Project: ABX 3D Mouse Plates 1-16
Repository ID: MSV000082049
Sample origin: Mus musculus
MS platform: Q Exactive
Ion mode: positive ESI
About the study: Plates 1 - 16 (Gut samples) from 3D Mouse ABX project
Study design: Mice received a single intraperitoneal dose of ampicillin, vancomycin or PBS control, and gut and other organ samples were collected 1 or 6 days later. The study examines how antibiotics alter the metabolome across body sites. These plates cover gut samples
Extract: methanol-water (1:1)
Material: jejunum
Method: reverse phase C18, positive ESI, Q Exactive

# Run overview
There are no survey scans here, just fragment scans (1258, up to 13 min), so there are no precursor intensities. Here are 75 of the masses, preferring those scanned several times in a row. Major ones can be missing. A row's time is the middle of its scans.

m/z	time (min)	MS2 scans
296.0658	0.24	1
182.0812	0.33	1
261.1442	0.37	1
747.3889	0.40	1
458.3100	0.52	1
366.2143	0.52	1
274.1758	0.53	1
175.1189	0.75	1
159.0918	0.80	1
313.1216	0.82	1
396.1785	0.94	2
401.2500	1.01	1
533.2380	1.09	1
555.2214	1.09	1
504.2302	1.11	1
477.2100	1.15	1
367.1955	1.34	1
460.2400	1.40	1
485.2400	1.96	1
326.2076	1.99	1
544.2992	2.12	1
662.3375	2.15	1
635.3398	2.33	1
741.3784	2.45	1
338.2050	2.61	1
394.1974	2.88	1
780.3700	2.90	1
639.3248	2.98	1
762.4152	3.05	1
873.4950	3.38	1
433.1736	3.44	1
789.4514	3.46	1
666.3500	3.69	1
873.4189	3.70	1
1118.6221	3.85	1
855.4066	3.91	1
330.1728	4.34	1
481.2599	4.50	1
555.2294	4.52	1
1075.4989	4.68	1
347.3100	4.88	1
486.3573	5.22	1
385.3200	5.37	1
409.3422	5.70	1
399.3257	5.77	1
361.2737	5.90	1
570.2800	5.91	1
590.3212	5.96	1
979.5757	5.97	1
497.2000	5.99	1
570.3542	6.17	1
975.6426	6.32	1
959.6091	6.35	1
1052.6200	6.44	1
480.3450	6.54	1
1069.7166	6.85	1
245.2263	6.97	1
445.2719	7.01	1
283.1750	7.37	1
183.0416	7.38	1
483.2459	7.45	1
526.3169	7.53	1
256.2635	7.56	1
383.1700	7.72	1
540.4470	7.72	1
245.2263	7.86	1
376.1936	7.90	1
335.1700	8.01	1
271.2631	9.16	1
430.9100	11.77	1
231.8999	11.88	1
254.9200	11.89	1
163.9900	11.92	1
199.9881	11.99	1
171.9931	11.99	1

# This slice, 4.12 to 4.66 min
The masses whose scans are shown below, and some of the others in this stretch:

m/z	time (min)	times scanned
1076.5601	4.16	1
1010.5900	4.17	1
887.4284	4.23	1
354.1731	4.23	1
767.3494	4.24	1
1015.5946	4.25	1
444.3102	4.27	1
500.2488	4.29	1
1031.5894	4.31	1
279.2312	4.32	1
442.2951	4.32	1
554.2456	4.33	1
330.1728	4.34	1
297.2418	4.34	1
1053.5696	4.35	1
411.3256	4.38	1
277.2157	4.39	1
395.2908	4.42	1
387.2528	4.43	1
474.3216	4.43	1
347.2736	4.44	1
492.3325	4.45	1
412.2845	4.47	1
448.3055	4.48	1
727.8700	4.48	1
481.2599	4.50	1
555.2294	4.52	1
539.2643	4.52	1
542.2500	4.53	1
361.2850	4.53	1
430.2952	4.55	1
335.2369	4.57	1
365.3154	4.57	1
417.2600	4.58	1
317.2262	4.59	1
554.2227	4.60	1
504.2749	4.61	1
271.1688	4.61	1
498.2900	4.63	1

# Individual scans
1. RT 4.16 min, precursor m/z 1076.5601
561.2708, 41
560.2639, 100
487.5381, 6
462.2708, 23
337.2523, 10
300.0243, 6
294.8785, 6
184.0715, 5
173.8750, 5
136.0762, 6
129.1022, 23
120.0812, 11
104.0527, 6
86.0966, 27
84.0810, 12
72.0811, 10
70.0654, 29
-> By mass alone: 120.0812 C8H10N+, 86.0966 C5H12N+, 84.0810 C5H10N+, 72.0811 C4H10N+, 70.0654 C4H8N+.

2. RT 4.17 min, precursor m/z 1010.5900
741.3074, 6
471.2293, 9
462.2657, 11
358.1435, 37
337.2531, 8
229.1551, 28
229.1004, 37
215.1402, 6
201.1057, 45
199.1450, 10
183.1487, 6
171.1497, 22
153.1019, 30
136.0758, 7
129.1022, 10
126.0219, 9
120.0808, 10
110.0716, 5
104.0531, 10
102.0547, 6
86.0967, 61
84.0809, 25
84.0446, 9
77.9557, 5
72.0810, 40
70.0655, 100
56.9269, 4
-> By mass alone: 171.1497 C9H19N2O+, 86.0967 C5H12N+, 84.0809 C5H10N+, 72.0810 C4H10N+, 70.0655 C4H8N+.

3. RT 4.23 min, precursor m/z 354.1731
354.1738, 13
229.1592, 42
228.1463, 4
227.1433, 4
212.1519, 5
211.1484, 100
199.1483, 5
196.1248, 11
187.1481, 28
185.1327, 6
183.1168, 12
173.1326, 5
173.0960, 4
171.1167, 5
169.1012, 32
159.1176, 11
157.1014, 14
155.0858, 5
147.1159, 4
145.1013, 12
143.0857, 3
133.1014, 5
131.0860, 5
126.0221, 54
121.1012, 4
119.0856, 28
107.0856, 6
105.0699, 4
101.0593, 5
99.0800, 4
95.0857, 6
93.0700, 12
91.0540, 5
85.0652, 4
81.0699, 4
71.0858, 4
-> Tentative composition C18H28NO4S+. This spectrum alone may not be enough to confirm it.

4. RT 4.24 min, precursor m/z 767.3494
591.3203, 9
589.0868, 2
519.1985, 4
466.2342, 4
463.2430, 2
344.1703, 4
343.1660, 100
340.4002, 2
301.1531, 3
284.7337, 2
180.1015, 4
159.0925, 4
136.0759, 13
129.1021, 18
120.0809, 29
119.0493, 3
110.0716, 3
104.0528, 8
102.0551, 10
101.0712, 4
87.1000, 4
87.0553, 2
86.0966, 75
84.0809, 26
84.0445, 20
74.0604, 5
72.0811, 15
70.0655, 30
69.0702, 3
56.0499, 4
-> By mass alone: 120.0809 C8H10N+, 86.0966 C5H12N+, 84.0809 C5H10N+, 84.0445 C4H6NO+, 70.0655 C4H8N+.

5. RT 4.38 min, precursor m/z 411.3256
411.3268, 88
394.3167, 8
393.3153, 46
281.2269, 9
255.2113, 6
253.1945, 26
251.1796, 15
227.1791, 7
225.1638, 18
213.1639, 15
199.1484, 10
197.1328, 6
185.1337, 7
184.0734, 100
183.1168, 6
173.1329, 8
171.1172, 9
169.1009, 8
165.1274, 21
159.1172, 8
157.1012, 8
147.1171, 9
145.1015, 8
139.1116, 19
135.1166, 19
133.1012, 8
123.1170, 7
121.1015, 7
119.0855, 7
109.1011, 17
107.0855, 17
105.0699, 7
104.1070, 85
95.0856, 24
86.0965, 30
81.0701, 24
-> Precursor loses H2O to 393.3153. By mass alone: 135.1166 C10H15+, 104.1070 C5H14NO+, 95.0856 C7H11+, 86.0965 C5H12N+, 81.0701 C6H9+.

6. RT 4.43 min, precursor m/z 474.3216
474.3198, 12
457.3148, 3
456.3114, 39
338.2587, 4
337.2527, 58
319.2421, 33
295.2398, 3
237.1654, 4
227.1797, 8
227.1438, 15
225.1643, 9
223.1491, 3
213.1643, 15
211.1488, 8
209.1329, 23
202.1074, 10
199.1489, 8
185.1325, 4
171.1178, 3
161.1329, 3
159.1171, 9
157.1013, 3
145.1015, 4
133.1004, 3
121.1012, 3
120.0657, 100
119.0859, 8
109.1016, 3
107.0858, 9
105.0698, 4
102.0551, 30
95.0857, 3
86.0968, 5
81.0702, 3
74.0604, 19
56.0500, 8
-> Precursor loses H2O to 456.3114. Fragment formulas: 337.2527 C24H33O+, 120.0657 C4H10NO3+. Tentatively Thr-CA, CC(O)C(NC(=O)CCC(C)C1CCC2C3C(O)CC4CC(O)CCC4(C)C3CC(O)C12C)C(=O)O (C28H47NO7, [M+H-2H2O]+). Likely class: Steroids and steroid derivatives.
Ranked candidates for C28H47NO7 [M+H-2H2O]+: Thr-CA, CC(O)C(NC(=O)CCC(C)C1CCC2C3C(O)CC4CC(O)CCC4(C)C3CC(O)C12C)C(=O)O, p=0.56; CC(CCC(=O)NC(CCO)C(=O)O)C1CCC2C3C(O)CC4CC(O)CCC4(C)C3CC(O)C12C (in silico), p=0.04; other, p=0.40

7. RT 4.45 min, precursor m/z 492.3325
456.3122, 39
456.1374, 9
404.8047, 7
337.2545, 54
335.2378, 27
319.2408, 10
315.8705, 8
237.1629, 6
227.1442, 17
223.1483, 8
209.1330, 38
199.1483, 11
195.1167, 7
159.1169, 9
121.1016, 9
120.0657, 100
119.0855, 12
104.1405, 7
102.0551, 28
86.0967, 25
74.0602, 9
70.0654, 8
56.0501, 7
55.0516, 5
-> Elutes with scan 6, and the two masses fit one molecule, C28H47NO7, as [M+H-2H2O]+ there and [M+H-H2O]+ here. Precursor loses 2 H2O to 456.3122. Assigned ions: 456.3122 C28H42NO4+, 209.1330 C16H17+, 120.0657 C4H10NO3+, 102.0551 C4H8NO2+. Likely Thr-CA, CC(O)C(NC(=O)CCC(C)C1CCC2C3C(O)CC4CC(O)CCC4(C)C3CC(O)C12C)C(=O)O or a close isomer (C28H47NO7, [M+H-H2O]+). Likely class: Steroids and steroid derivatives.

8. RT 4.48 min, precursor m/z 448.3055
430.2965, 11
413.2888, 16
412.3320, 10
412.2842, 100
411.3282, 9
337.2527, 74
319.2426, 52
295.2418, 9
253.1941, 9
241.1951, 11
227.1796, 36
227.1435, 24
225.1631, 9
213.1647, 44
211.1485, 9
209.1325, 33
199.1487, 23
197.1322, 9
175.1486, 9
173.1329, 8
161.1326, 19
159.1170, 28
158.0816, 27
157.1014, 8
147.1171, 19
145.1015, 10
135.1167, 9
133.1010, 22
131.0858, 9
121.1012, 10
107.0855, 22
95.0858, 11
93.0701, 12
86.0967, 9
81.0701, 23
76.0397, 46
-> Neutral formula C26H43NO6 ([M+H-H2O]+); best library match glycocholic acid, SMILES CC(CCC(=O)NCC(=O)O)C1CCC2C3C(O)CC4CC(O)CCC4(C)C3CC(O)C12C. No standard was run, so an isomer is possible. Compound class: Lipids and lipid-like molecules > Steroids and steroid derivatives.

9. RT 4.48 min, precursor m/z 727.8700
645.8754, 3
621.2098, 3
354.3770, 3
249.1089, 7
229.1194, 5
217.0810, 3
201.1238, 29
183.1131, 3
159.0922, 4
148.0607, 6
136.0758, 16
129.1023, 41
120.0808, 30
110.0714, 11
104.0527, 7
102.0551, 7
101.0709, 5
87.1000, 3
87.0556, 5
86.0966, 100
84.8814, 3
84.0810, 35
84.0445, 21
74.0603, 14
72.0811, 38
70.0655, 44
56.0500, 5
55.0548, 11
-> By mass alone: 120.0808 C8H10N+, 86.0966 C5H12N+, 84.0810 C5H10N+, 72.0811 C4H10N+, 70.0655 C4H8N+.

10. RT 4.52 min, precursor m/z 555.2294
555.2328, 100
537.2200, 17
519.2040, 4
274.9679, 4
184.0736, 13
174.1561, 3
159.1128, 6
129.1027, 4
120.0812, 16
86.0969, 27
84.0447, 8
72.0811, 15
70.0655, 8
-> Precursor loses H2O to 537.2200. By mass alone: 120.0812 C8H10N+, 86.0969 C5H12N+, 84.0447 C4H6NO+, 72.0811 C4H10N+, 70.0655 C4H8N+. Formula candidates: C24H35N4O11+, score 0.44; C27H36N2NaO9+, score 0.24.

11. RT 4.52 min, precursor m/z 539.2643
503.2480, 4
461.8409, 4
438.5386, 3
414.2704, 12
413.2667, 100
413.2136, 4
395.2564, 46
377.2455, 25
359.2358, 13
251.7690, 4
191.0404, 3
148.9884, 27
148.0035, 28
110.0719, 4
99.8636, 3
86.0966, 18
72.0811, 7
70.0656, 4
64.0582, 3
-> By mass alone: 86.0966 C5H12N+, 72.0811 C4H10N+.

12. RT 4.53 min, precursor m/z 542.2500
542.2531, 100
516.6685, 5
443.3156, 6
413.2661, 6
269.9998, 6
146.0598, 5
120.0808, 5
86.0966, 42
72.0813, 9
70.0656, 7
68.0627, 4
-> By mass alone: 120.0808 C8H10N+, 86.0966 C5H12N+, 72.0813 C4H10N+, 70.0656 C4H8N+. Formula candidates: C28H36N3O8+, score 0.26.

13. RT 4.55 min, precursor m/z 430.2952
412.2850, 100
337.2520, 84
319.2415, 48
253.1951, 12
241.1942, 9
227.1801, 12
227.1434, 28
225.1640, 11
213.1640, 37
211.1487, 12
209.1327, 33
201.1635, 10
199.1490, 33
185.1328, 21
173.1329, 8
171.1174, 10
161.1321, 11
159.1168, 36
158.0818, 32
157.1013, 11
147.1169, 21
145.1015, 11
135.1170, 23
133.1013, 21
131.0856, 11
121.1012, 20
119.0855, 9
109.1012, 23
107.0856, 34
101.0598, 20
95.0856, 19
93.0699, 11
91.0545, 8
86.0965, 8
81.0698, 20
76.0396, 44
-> Comes out with scan 8, and together they fit one molecule, C26H43NO6, as [M+H-H2O]+ there and [M+H-2H2O]+ here. Neutral formula C26H43NO6 ([M+H-2H2O]+); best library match glycocholic acid, SMILES CC(CCC(=O)NCC(=O)O)C1CCC2C3C(O)CC4CC(O)CCC4(C)C3CC(O)C12C. Compound class: Lipids and lipid-like molecules / Steroids and steroid derivatives.

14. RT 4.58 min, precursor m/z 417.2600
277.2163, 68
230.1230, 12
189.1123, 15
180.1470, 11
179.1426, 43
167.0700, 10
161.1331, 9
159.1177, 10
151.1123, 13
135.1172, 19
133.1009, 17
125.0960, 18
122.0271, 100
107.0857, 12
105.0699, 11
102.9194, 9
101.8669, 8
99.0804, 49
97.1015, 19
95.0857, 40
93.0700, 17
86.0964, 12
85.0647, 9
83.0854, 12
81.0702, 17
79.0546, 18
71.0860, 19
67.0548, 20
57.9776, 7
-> By mass alone: 135.1172 C10H15+, 99.0804 C6H11O+, 97.1015 C7H13+, 95.0857 C7H11+, 67.0548 C5H7+.

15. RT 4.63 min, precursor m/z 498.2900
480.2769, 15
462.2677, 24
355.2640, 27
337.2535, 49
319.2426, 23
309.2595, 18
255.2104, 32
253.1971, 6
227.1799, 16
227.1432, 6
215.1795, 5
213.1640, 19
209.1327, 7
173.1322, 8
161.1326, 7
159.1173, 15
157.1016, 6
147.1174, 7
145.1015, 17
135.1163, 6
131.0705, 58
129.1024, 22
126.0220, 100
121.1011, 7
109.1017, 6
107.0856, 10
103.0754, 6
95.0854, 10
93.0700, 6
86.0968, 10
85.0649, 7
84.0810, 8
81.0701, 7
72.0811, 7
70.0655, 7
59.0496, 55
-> Peaks explained: 131.0705 C6H11O3+, 126.0220 C2H8NO3S+, 59.0496 C3H7O+. Tentative composition C26H44NO6S+. Likely class: Steroids and steroid derivatives.

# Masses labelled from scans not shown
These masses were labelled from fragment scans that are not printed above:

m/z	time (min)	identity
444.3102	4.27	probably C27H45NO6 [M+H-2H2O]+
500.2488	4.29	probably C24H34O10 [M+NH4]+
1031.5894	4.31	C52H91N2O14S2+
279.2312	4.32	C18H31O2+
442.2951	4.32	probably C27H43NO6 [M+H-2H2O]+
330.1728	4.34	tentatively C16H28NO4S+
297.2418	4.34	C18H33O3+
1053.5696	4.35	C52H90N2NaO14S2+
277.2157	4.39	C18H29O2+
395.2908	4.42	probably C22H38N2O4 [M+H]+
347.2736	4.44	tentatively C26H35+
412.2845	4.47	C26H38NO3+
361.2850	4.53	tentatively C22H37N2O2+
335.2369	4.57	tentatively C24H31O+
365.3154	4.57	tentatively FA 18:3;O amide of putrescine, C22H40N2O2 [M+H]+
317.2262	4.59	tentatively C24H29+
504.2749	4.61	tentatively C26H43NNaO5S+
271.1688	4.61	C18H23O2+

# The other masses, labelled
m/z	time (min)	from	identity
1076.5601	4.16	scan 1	unknown
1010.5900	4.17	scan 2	unknown
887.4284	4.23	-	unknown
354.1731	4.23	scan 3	tentatively C18H28NO4S+
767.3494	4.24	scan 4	unknown
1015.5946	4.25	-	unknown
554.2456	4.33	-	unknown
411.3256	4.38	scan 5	unknown
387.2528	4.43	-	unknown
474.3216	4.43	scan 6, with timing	probably [M+H-2H2O]+ of the molecule that gives 492.3325 (likely Thr-CA or an isomer)
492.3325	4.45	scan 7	likely Thr-CA or an isomer, C28H47NO7 [M+H-H2O]+
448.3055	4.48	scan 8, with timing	probably [M+H-H2O]+ of the molecule that gives 430.2952 (putatively glycocholic acid)
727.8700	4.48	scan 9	unknown
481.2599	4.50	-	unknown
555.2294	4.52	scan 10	unknown
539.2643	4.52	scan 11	unknown
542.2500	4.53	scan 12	unknown
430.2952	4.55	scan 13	putatively glycocholic acid, C26H43NO6 [M+H-2H2O]+
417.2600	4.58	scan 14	unknown
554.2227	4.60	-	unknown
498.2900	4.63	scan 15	tentatively C26H44NO6S+

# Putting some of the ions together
- At 4.45 min, 2 masses probably come from one molecule, likely Thr-CA or an isomer (C28H47NO7): 492.3325 [M+H-H2O]+ and 474.3216 [M+H-2H2O]+.
- At 4.55 min, 2 masses probably come from one molecule, putatively glycocholic acid (C26H43NO6): 430.2952 [M+H-2H2O]+ and 448.3055 [M+H-H2O]+.